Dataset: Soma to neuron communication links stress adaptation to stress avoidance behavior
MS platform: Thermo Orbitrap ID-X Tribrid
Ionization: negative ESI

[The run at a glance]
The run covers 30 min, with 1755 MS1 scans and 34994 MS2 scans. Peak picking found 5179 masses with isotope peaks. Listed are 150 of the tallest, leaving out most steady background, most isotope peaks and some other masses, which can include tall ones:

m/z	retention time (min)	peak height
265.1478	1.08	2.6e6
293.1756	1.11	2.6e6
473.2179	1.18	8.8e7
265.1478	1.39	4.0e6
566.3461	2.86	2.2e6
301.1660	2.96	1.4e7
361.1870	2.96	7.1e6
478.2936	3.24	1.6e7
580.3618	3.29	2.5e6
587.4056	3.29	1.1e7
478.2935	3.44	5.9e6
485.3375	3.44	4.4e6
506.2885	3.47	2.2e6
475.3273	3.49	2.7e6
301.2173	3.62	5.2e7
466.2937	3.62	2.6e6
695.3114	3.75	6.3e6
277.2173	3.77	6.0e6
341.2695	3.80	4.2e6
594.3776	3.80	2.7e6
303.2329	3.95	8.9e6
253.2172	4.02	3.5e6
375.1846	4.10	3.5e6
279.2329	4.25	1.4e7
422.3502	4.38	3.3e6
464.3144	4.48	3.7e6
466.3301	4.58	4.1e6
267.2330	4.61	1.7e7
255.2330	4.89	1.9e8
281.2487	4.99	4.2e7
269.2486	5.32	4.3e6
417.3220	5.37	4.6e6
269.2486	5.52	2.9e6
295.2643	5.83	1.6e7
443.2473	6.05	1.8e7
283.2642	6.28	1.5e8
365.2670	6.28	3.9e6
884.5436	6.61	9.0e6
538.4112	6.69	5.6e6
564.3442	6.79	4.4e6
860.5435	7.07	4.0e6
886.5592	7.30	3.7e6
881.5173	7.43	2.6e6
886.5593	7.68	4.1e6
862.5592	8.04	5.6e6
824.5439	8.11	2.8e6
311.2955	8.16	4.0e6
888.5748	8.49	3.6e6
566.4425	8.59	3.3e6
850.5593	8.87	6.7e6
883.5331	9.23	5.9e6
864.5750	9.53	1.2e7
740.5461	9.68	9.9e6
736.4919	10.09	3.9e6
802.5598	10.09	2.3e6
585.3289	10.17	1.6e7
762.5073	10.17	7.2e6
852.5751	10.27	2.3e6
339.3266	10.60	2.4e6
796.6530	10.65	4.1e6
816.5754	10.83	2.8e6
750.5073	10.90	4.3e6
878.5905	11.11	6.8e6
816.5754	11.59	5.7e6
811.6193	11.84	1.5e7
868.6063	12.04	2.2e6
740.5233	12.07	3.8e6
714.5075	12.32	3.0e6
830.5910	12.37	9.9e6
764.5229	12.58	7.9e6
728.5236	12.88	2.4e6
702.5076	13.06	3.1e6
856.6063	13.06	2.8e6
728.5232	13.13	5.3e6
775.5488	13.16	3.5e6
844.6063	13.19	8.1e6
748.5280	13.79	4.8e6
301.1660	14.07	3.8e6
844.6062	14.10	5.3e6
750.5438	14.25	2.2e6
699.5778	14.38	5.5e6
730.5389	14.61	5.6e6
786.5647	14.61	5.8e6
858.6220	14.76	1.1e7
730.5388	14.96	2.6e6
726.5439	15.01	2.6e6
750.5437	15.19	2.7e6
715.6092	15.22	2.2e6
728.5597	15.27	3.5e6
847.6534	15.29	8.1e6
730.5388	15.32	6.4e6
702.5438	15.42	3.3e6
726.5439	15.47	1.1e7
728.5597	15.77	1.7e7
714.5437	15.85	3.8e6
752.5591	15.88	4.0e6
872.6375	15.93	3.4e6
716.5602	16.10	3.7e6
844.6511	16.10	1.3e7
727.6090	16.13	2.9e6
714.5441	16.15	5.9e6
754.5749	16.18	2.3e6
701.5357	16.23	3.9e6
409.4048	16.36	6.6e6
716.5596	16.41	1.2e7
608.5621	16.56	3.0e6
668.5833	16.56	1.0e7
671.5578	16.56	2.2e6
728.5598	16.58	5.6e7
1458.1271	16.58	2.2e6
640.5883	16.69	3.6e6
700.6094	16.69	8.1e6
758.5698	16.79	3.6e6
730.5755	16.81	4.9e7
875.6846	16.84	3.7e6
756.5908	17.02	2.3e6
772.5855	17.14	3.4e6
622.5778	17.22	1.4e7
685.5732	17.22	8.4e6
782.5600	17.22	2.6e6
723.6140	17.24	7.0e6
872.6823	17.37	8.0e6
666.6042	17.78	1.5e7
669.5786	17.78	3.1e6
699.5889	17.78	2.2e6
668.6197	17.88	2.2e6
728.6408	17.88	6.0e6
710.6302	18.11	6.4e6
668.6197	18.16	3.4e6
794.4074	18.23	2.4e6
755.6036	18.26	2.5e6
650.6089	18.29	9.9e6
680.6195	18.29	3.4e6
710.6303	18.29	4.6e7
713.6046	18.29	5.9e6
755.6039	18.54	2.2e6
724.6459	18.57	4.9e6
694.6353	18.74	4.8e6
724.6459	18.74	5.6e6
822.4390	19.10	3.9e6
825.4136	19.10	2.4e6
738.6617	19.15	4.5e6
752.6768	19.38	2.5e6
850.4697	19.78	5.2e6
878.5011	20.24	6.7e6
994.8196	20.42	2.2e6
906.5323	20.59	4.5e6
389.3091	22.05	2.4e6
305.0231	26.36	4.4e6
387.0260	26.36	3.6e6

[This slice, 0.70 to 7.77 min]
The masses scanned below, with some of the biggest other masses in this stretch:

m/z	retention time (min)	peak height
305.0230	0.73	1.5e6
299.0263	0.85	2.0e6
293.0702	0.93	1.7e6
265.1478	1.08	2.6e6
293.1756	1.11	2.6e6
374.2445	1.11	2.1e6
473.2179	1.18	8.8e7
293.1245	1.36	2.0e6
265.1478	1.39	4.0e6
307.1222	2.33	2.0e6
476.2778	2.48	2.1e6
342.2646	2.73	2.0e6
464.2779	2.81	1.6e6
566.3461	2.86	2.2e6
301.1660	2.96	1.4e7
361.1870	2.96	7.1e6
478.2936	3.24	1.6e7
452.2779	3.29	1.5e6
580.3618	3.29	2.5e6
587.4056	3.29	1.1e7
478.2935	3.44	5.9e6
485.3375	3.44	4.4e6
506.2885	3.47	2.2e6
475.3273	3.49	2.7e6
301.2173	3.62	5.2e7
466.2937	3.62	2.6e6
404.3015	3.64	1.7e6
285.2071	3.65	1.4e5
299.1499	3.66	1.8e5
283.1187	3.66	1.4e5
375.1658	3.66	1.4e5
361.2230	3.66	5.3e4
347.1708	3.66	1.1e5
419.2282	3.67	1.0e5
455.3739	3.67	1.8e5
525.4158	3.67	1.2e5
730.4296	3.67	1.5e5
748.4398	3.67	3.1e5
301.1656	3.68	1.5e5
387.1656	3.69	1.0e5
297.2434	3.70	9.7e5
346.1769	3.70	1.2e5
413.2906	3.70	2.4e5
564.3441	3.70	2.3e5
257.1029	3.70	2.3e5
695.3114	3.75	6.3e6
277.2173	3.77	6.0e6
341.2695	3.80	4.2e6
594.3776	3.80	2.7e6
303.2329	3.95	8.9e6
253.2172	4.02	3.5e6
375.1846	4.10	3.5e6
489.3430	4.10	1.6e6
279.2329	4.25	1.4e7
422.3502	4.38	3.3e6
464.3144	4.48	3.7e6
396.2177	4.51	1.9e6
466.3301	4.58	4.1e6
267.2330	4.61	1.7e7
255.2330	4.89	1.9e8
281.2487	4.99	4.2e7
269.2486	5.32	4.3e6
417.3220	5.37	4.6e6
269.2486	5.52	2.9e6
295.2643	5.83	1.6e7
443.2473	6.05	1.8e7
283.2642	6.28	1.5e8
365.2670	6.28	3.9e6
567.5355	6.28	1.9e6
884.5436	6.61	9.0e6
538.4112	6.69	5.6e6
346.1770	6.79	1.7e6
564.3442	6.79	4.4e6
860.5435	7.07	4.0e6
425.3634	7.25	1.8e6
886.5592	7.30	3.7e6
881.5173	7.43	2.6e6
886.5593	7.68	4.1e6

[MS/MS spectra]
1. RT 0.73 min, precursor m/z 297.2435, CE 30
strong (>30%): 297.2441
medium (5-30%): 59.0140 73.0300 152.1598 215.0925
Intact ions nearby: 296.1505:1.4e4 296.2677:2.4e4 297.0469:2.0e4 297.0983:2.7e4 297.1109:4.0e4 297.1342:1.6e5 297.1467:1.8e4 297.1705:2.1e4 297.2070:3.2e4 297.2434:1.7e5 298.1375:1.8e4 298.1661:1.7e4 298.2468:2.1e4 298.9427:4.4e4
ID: Composition C18H33O3-; not identified further.
Fragment ions: m/z 59.0140 C2H3O2-; m/z 73.0300 C3H5O2-; m/z 297.2441 precursor

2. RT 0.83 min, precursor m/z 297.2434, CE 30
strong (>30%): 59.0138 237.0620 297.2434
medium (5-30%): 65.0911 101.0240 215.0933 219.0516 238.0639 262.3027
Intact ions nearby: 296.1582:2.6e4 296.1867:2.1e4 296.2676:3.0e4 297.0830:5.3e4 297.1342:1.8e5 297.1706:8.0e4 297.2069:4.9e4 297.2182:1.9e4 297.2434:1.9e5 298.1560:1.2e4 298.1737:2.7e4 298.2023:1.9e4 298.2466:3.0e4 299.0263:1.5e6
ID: Composition C18H33O3-; not identified further. This scan alone may not settle the call. The spectrum may be mixed.

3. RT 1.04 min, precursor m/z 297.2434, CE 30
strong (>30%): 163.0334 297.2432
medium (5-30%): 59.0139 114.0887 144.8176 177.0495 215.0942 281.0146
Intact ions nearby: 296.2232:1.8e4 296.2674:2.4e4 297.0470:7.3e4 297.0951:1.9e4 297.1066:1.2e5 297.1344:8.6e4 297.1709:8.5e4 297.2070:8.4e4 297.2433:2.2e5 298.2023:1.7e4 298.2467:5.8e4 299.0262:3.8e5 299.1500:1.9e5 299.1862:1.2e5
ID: Tentative composition C18H33O3-. The spectrum may be mixed.

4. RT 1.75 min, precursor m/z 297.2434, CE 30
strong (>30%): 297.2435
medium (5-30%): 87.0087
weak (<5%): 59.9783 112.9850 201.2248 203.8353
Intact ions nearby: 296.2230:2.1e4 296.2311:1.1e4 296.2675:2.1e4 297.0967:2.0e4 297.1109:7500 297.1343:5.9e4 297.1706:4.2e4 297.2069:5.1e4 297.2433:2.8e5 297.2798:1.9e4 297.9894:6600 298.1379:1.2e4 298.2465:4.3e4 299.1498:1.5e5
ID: Composition C18H33O3-; not identified further. This scan alone may not settle the call.

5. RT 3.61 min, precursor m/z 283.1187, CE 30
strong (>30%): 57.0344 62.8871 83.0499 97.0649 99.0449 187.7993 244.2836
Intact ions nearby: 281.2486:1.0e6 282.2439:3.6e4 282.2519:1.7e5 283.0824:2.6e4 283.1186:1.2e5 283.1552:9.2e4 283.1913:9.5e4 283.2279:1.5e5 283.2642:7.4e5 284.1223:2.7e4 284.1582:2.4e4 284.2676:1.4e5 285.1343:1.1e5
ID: Composition C14H19O6-; not identified further. This scan alone may not settle the call. The spectrum may be mixed.
Fragment ions: m/z 57.0344 C3H5O-; m/z 83.0499 C5H7O-; m/z 99.0449 C5H7O2-

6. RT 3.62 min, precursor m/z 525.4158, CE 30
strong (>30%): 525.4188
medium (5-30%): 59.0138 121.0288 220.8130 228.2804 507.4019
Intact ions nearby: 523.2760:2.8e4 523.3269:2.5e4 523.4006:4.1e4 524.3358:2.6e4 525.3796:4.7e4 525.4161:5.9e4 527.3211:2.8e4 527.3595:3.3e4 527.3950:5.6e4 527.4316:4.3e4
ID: Tentative composition C31H57O6-. This scan alone may not settle the call.

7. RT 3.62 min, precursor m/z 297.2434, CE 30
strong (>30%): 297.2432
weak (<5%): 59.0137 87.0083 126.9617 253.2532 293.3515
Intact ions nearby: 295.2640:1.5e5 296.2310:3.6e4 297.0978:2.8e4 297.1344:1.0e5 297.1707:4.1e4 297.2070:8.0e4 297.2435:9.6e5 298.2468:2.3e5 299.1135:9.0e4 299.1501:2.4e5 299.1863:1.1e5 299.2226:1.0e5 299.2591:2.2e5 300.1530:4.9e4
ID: Composition C18H33O3-; not identified further.
Possible structures for C18H34O3 [M-H]- (probability): 3-pentadecyloxirane-2-carboxylic acid, CCCCCCCCCCCCCCCC1OC1C(=O)O, p=26%; 3-oxooctadecanoic acid, CCCCCCCCCCCCCCCC(=O)CC(=O)O, p=8%; none of these, p=66%
Fragment ions: m/z 59.0137 C2H3O2-; m/z 87.0083 C3H3O3-; m/z 253.2532 C17H33O- (CO2 lost); m/z 297.2432 precursor

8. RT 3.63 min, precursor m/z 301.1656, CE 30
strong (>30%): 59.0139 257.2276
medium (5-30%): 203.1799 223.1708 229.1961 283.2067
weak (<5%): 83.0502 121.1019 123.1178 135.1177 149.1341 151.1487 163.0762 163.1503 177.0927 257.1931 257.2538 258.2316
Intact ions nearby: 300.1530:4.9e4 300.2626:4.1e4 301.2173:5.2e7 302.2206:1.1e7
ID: Composition C15H25O6-; not identified further. This scan alone may not settle the call. The spectrum may be mixed.

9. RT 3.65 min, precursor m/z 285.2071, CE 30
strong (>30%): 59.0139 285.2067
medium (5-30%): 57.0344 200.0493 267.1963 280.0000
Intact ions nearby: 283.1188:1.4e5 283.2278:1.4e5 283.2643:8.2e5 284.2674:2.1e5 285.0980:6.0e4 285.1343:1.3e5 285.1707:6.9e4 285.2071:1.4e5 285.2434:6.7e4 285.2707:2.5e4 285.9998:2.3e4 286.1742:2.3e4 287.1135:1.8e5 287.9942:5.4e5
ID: Likely formula C16H30O4 ([M-H]-, ion C16H29O4-). The spectrum may be mixed.
Fragment ions: m/z 57.0344 C3H5O-; m/z 59.0139 C2H3O2-; m/z 267.1963 C16H27O3- (H2O lost); m/z 285.2067 precursor

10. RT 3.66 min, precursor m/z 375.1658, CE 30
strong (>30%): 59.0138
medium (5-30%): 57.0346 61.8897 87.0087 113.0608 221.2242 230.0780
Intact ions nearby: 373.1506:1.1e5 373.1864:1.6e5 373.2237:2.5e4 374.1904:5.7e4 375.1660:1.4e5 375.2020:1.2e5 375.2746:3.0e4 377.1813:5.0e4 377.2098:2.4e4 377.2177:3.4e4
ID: Tentative composition C17H27O9-. The spectrum may be mixed.
Fragment ions: m/z 57.0346 C3H5O-; m/z 59.0138 C2H3O2-; m/z 87.0087 C3H3O3-; m/z 113.0608 C6H9O2-

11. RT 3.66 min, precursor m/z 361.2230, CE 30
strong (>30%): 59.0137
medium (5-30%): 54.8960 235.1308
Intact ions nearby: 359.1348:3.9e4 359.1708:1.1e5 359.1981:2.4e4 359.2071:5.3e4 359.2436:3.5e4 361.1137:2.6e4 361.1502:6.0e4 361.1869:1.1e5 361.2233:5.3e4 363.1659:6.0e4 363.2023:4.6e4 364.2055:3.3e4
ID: Tentative composition C18H33O7-. The spectrum may be mixed.
Fragment ions: m/z 59.0137 C2H3O2-

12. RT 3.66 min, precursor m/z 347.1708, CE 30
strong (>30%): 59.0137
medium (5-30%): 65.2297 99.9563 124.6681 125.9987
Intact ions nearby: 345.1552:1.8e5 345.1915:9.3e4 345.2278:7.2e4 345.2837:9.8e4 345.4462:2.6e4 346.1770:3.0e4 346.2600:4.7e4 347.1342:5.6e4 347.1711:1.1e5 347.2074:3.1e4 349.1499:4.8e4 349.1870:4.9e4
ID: Composition C16H27O8-; not identified further.
Fragment ions: m/z 59.0137 C2H3O2-

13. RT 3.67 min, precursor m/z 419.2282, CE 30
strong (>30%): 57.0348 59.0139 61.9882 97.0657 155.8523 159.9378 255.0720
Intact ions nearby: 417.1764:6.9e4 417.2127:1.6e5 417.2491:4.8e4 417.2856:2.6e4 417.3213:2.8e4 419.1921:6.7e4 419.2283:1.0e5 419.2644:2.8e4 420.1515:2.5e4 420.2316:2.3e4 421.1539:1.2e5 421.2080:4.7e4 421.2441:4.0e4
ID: Tentative composition C20H35O9-.
Fragment ions: m/z 57.0348 C3H5O-; m/z 59.0139 C2H3O2-; m/z 97.0657 C6H9O-; m/z 255.0720 C8H15O9-

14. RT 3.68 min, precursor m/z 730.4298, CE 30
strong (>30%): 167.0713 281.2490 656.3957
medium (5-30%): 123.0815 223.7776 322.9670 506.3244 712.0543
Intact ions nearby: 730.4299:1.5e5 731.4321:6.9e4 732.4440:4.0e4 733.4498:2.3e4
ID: Tentative composition C37H65NO11P-.
Fragment ions: m/z 123.0815 C8H11O-; m/z 167.0713 C9H11O3-; m/z 281.2490 C18H33O2-; m/z 506.3244 C25H49NO7P-

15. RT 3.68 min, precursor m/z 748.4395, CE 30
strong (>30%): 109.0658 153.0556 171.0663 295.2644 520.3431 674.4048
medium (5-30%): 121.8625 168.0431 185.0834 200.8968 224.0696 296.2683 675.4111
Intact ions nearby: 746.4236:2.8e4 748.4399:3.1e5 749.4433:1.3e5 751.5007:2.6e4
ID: Tentative composition C37H67NO12P-.
Fragment ions: m/z 109.0658 C7H9O-; m/z 153.0556 C8H9O3-; m/z 168.0431 C4H11NO4P-; m/z 171.0663 C8H11O4-; m/z 224.0696 C7H15NO5P-; m/z 295.2644 C19H35O2-; m/z 674.4048 C34H61NO10P- (C3H6O2 lost)

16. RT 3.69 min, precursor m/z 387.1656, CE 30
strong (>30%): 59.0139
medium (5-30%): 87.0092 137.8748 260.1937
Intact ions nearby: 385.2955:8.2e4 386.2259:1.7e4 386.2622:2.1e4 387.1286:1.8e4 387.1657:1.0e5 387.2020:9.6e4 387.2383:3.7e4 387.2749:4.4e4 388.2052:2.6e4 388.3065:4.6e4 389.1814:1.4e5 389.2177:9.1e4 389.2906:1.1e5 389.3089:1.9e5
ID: Composition C18H27O9-; not identified further.
Fragment ions: m/z 59.0139 C2H3O2-; m/z 87.0092 C3H3O3-

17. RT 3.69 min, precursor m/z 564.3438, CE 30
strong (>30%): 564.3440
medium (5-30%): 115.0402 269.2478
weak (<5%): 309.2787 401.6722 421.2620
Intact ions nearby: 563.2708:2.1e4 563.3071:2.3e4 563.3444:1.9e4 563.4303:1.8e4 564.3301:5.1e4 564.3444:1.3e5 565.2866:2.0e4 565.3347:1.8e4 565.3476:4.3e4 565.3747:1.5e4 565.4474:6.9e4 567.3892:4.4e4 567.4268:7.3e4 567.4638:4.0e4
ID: Ranked ion formulas (unconfirmed): C33H46N3O5-, score 0.50.

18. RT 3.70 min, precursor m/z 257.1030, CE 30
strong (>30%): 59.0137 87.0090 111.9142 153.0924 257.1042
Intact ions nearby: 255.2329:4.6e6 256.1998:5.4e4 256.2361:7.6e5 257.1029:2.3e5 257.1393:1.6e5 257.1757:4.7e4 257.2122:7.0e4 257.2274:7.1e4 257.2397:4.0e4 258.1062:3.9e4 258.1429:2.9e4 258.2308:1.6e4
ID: Composition C12H17O6-; not identified further.
Possible structures for C12H18O6 [M-H]- (probability): 1-ethenoxycarbonyloxyhexyl ethenyl carbonate, C=COC(=O)OC(CCCCC)OC(=O)OC=C, p=9%; 3,5-diacetyloxy-4-methylcyclohexane-1-carboxylic acid, CC(=O)OC1CC(C(=O)O)CC(OC(C)=O)C1C, p=6%; 6-acetyloxy-2-ethoxycarbonyl-2-methylhex-3-enoic acid, CCOC(=O)C(C)(C=CCCOC(C)=O)C(=O)O, p=3%; none of these, p=82%
Fragment ions: m/z 59.0137 C2H3O2-; m/z 87.0090 C3H3O3-; m/z 153.0924 C9H13O2-; m/z 257.1042 precursor

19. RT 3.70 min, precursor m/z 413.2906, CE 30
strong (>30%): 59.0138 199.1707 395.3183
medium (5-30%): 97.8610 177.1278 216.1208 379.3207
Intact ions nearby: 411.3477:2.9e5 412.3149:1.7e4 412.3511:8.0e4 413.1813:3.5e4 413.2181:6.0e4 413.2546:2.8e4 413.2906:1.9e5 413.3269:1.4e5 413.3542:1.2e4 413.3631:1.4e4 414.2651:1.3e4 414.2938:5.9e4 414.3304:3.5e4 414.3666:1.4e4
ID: Tentative composition C23H41O6-. This scan alone may not settle the call. The spectrum may be mixed.
Fragment ions: m/z 59.0138 C2H3O2-; m/z 177.1278 C12H17O-; m/z 199.1707 C12H23O2-

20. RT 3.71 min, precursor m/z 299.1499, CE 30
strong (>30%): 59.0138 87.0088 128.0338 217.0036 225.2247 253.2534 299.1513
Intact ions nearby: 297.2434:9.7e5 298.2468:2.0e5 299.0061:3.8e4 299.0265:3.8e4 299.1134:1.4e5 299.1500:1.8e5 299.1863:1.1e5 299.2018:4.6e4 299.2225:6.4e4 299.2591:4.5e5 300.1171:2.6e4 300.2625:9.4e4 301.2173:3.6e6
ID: Composition C15H23O6-; not identified further. Another ion of the same compound would help confirm this. The spectrum may be mixed.

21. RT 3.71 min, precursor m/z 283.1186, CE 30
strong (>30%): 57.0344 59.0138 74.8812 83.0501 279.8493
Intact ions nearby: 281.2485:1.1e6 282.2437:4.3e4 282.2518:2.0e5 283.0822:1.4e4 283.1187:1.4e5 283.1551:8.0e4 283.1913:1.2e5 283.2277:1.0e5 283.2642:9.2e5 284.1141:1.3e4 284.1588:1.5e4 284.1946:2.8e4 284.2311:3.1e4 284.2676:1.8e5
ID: Composition C14H19O6-; not identified further.
Fragment ions: m/z 57.0344 C3H5O-; m/z 59.0138 C2H3O2-; m/z 83.0501 C5H7O-

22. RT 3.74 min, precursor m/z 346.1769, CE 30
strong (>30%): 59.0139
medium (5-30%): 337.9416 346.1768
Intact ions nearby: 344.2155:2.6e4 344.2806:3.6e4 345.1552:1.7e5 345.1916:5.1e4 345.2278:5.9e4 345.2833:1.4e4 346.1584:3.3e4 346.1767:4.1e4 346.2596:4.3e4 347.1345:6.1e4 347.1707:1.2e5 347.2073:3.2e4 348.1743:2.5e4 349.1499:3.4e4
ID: Tentative composition C18H24N3O4-. This scan alone may not settle the call. The spectrum may be mixed.
Fragment ions: m/z 59.0139 C2H3O2-; m/z 346.1768 precursor

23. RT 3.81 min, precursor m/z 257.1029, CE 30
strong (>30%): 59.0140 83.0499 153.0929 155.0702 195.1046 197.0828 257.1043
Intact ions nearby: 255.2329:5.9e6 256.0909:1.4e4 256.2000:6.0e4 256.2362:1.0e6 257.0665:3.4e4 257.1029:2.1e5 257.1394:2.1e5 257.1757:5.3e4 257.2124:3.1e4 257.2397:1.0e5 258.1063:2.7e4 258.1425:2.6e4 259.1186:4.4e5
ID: Composition C12H17O6-; not identified further.
Fragment ions: m/z 59.0140 C2H3O2-; m/z 83.0499 C5H7O-; m/z 153.0929 C9H13O2-; m/z 197.0828 C10H13O4- (C2H4O2 lost); m/z 257.1043 precursor

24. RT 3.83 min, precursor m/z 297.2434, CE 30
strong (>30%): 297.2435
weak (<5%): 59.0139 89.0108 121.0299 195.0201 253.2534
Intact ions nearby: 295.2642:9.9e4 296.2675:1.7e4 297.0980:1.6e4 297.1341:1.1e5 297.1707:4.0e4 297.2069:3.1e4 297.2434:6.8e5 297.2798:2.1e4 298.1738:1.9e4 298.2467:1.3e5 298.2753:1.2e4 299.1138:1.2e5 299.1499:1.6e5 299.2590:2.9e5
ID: Composition C18H33O3-; not identified further.
Possible structures for C18H34O3 [M-H]- (probability): 3-pentadecyloxirane-2-carboxylic acid, CCCCCCCCCCCCCCCC1OC1C(=O)O, p=18%; 3-oxooctadecanoic acid, CCCCCCCCCCCCCCCC(=O)CC(=O)O, p=4%; none of these, p=78%
Fragment ions: m/z 59.0139 C2H3O2-; m/z 253.2534 C17H33O- (CO2 lost); m/z 297.2435 precursor

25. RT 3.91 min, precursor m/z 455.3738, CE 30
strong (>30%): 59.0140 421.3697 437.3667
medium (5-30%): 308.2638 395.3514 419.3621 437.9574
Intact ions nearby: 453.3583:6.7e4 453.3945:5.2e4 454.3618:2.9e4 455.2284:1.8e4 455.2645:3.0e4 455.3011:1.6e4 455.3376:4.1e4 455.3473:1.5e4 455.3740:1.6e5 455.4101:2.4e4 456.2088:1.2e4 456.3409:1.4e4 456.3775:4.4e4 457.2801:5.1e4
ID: Tentative composition C27H51O5-. This scan alone may not settle the call.

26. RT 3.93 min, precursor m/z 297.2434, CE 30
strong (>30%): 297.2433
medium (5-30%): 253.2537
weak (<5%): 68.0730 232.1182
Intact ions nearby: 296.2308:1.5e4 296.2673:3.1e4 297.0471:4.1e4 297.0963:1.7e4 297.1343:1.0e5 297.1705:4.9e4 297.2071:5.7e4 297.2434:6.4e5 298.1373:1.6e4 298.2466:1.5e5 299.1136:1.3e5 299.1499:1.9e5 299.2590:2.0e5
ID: Likely formula C18H34O3 ([M-H]-, ion C18H33O3-).
Possible structures for C18H34O3 [M-H]- (probability): 10-Oxooctadecanoic acid, CCCCCCCCC(=O)CCCCCCCCC(=O)O, p=9%; 3-oxooctadecanoic acid, CCCCCCCCCCCCCCCC(=O)CC(=O)O, p=4%; 4-Oxooctadecanoic acid, CCCCCCCCCCCCCCC(=O)CCC(=O)O, p=4%; none of these, p=83%
Fragment ions: m/z 253.2537 C17H33O- (CO2 lost); m/z 297.2433 precursor

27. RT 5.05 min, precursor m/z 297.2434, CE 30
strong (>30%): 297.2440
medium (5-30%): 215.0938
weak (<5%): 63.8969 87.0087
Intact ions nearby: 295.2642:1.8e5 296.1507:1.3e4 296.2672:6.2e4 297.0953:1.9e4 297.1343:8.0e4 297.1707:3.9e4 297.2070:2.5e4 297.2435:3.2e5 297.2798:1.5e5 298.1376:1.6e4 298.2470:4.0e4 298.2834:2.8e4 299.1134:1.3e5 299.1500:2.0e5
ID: Composition C18H33O3-; not identified further. This scan alone may not settle the call.

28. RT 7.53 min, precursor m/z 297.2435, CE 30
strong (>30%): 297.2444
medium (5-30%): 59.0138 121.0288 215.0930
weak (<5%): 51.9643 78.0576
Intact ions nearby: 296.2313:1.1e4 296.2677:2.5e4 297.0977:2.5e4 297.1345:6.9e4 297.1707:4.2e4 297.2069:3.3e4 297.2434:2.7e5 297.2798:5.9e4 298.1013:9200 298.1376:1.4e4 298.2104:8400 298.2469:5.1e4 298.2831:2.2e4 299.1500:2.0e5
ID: Composition C18H33O3-; not identified further.

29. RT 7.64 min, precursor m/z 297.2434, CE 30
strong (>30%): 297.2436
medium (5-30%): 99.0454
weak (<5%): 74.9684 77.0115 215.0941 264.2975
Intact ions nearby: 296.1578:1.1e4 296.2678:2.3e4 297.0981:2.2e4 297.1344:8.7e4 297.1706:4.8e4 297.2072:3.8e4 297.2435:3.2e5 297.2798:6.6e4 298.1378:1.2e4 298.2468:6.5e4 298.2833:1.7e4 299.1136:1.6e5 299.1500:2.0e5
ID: Tentative composition C18H33O3-.

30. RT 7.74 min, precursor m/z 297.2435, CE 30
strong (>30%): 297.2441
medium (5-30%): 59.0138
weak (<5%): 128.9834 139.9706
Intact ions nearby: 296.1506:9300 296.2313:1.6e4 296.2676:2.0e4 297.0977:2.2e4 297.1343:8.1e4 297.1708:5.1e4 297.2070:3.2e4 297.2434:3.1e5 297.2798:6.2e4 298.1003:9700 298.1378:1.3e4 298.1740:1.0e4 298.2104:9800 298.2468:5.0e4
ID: Composition C18H33O3-; not identified further.

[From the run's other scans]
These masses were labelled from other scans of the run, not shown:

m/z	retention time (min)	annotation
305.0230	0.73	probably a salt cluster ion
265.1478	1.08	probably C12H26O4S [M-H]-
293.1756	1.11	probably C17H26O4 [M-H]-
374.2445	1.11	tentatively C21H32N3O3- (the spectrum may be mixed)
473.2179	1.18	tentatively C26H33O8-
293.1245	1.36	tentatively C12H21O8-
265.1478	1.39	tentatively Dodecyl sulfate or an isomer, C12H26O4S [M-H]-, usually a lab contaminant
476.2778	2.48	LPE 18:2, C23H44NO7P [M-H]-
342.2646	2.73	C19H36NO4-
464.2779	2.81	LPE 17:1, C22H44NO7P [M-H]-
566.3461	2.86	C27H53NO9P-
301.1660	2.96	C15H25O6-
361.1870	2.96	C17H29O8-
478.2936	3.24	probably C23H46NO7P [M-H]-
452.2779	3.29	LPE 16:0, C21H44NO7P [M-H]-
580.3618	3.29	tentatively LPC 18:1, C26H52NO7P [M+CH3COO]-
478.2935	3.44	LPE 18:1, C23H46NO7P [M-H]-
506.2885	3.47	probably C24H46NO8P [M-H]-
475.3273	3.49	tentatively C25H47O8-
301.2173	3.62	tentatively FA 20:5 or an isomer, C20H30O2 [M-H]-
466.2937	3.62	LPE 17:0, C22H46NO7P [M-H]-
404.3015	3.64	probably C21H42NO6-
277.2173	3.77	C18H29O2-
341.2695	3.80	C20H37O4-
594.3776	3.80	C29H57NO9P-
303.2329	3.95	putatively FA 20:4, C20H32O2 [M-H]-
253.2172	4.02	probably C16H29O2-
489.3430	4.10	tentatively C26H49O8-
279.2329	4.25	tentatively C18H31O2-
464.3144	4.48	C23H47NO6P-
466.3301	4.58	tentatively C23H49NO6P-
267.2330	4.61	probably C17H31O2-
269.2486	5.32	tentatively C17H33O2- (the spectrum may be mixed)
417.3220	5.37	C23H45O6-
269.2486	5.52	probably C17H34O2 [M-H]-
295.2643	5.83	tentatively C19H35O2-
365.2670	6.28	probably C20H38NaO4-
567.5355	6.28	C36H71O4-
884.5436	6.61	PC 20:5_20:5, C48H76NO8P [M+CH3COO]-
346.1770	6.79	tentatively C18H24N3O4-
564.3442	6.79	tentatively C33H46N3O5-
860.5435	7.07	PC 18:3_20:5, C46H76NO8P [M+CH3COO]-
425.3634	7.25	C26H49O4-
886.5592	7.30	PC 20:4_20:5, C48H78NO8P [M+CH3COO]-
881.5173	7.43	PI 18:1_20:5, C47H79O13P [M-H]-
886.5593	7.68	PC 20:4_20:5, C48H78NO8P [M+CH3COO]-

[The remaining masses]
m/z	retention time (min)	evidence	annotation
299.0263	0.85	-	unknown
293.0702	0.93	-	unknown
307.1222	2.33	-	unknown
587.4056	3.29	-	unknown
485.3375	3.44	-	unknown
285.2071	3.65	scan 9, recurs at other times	probably C16H30O4 [M-H]- (the spectrum may be mixed) (perhaps background, or a peak's tail)
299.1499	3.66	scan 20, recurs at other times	probably C15H23O6- (the spectrum may be mixed) (perhaps background, or a peak's tail)
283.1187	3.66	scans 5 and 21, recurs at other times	probably C14H19O6- (the spectrum may be mixed) (perhaps background, or a peak's tail)
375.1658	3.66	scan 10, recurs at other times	tentatively C17H27O9- (the spectrum may be mixed) (perhaps background, or a peak's tail)
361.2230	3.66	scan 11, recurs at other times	tentatively C18H33O7- (the spectrum may be mixed) (perhaps background, or a peak's tail)
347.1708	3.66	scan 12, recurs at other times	C16H27O8- (perhaps background, or a peak's tail)
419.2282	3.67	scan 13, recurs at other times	tentatively C20H35O9- (perhaps background, or a peak's tail)
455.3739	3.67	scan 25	tentatively C27H51O5-
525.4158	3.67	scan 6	tentatively C31H57O6-
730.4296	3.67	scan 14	tentatively C37H65NO11P-
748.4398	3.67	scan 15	tentatively C37H67NO12P-
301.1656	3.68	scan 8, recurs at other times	probably C15H25O6- (the spectrum may be mixed) (perhaps background, or a peak's tail)
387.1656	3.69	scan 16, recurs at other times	C18H27O9- (perhaps background, or a peak's tail)
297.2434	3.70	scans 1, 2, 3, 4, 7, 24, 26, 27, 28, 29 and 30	probably C18H34O3 [M-H]-
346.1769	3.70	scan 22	tentatively C18H24N3O4- (the spectrum may be mixed)
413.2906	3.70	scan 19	tentatively C23H41O6- (the spectrum may be mixed)
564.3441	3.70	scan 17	unknown
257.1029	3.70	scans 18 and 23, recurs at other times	C12H17O6- (perhaps background, or a peak's tail)
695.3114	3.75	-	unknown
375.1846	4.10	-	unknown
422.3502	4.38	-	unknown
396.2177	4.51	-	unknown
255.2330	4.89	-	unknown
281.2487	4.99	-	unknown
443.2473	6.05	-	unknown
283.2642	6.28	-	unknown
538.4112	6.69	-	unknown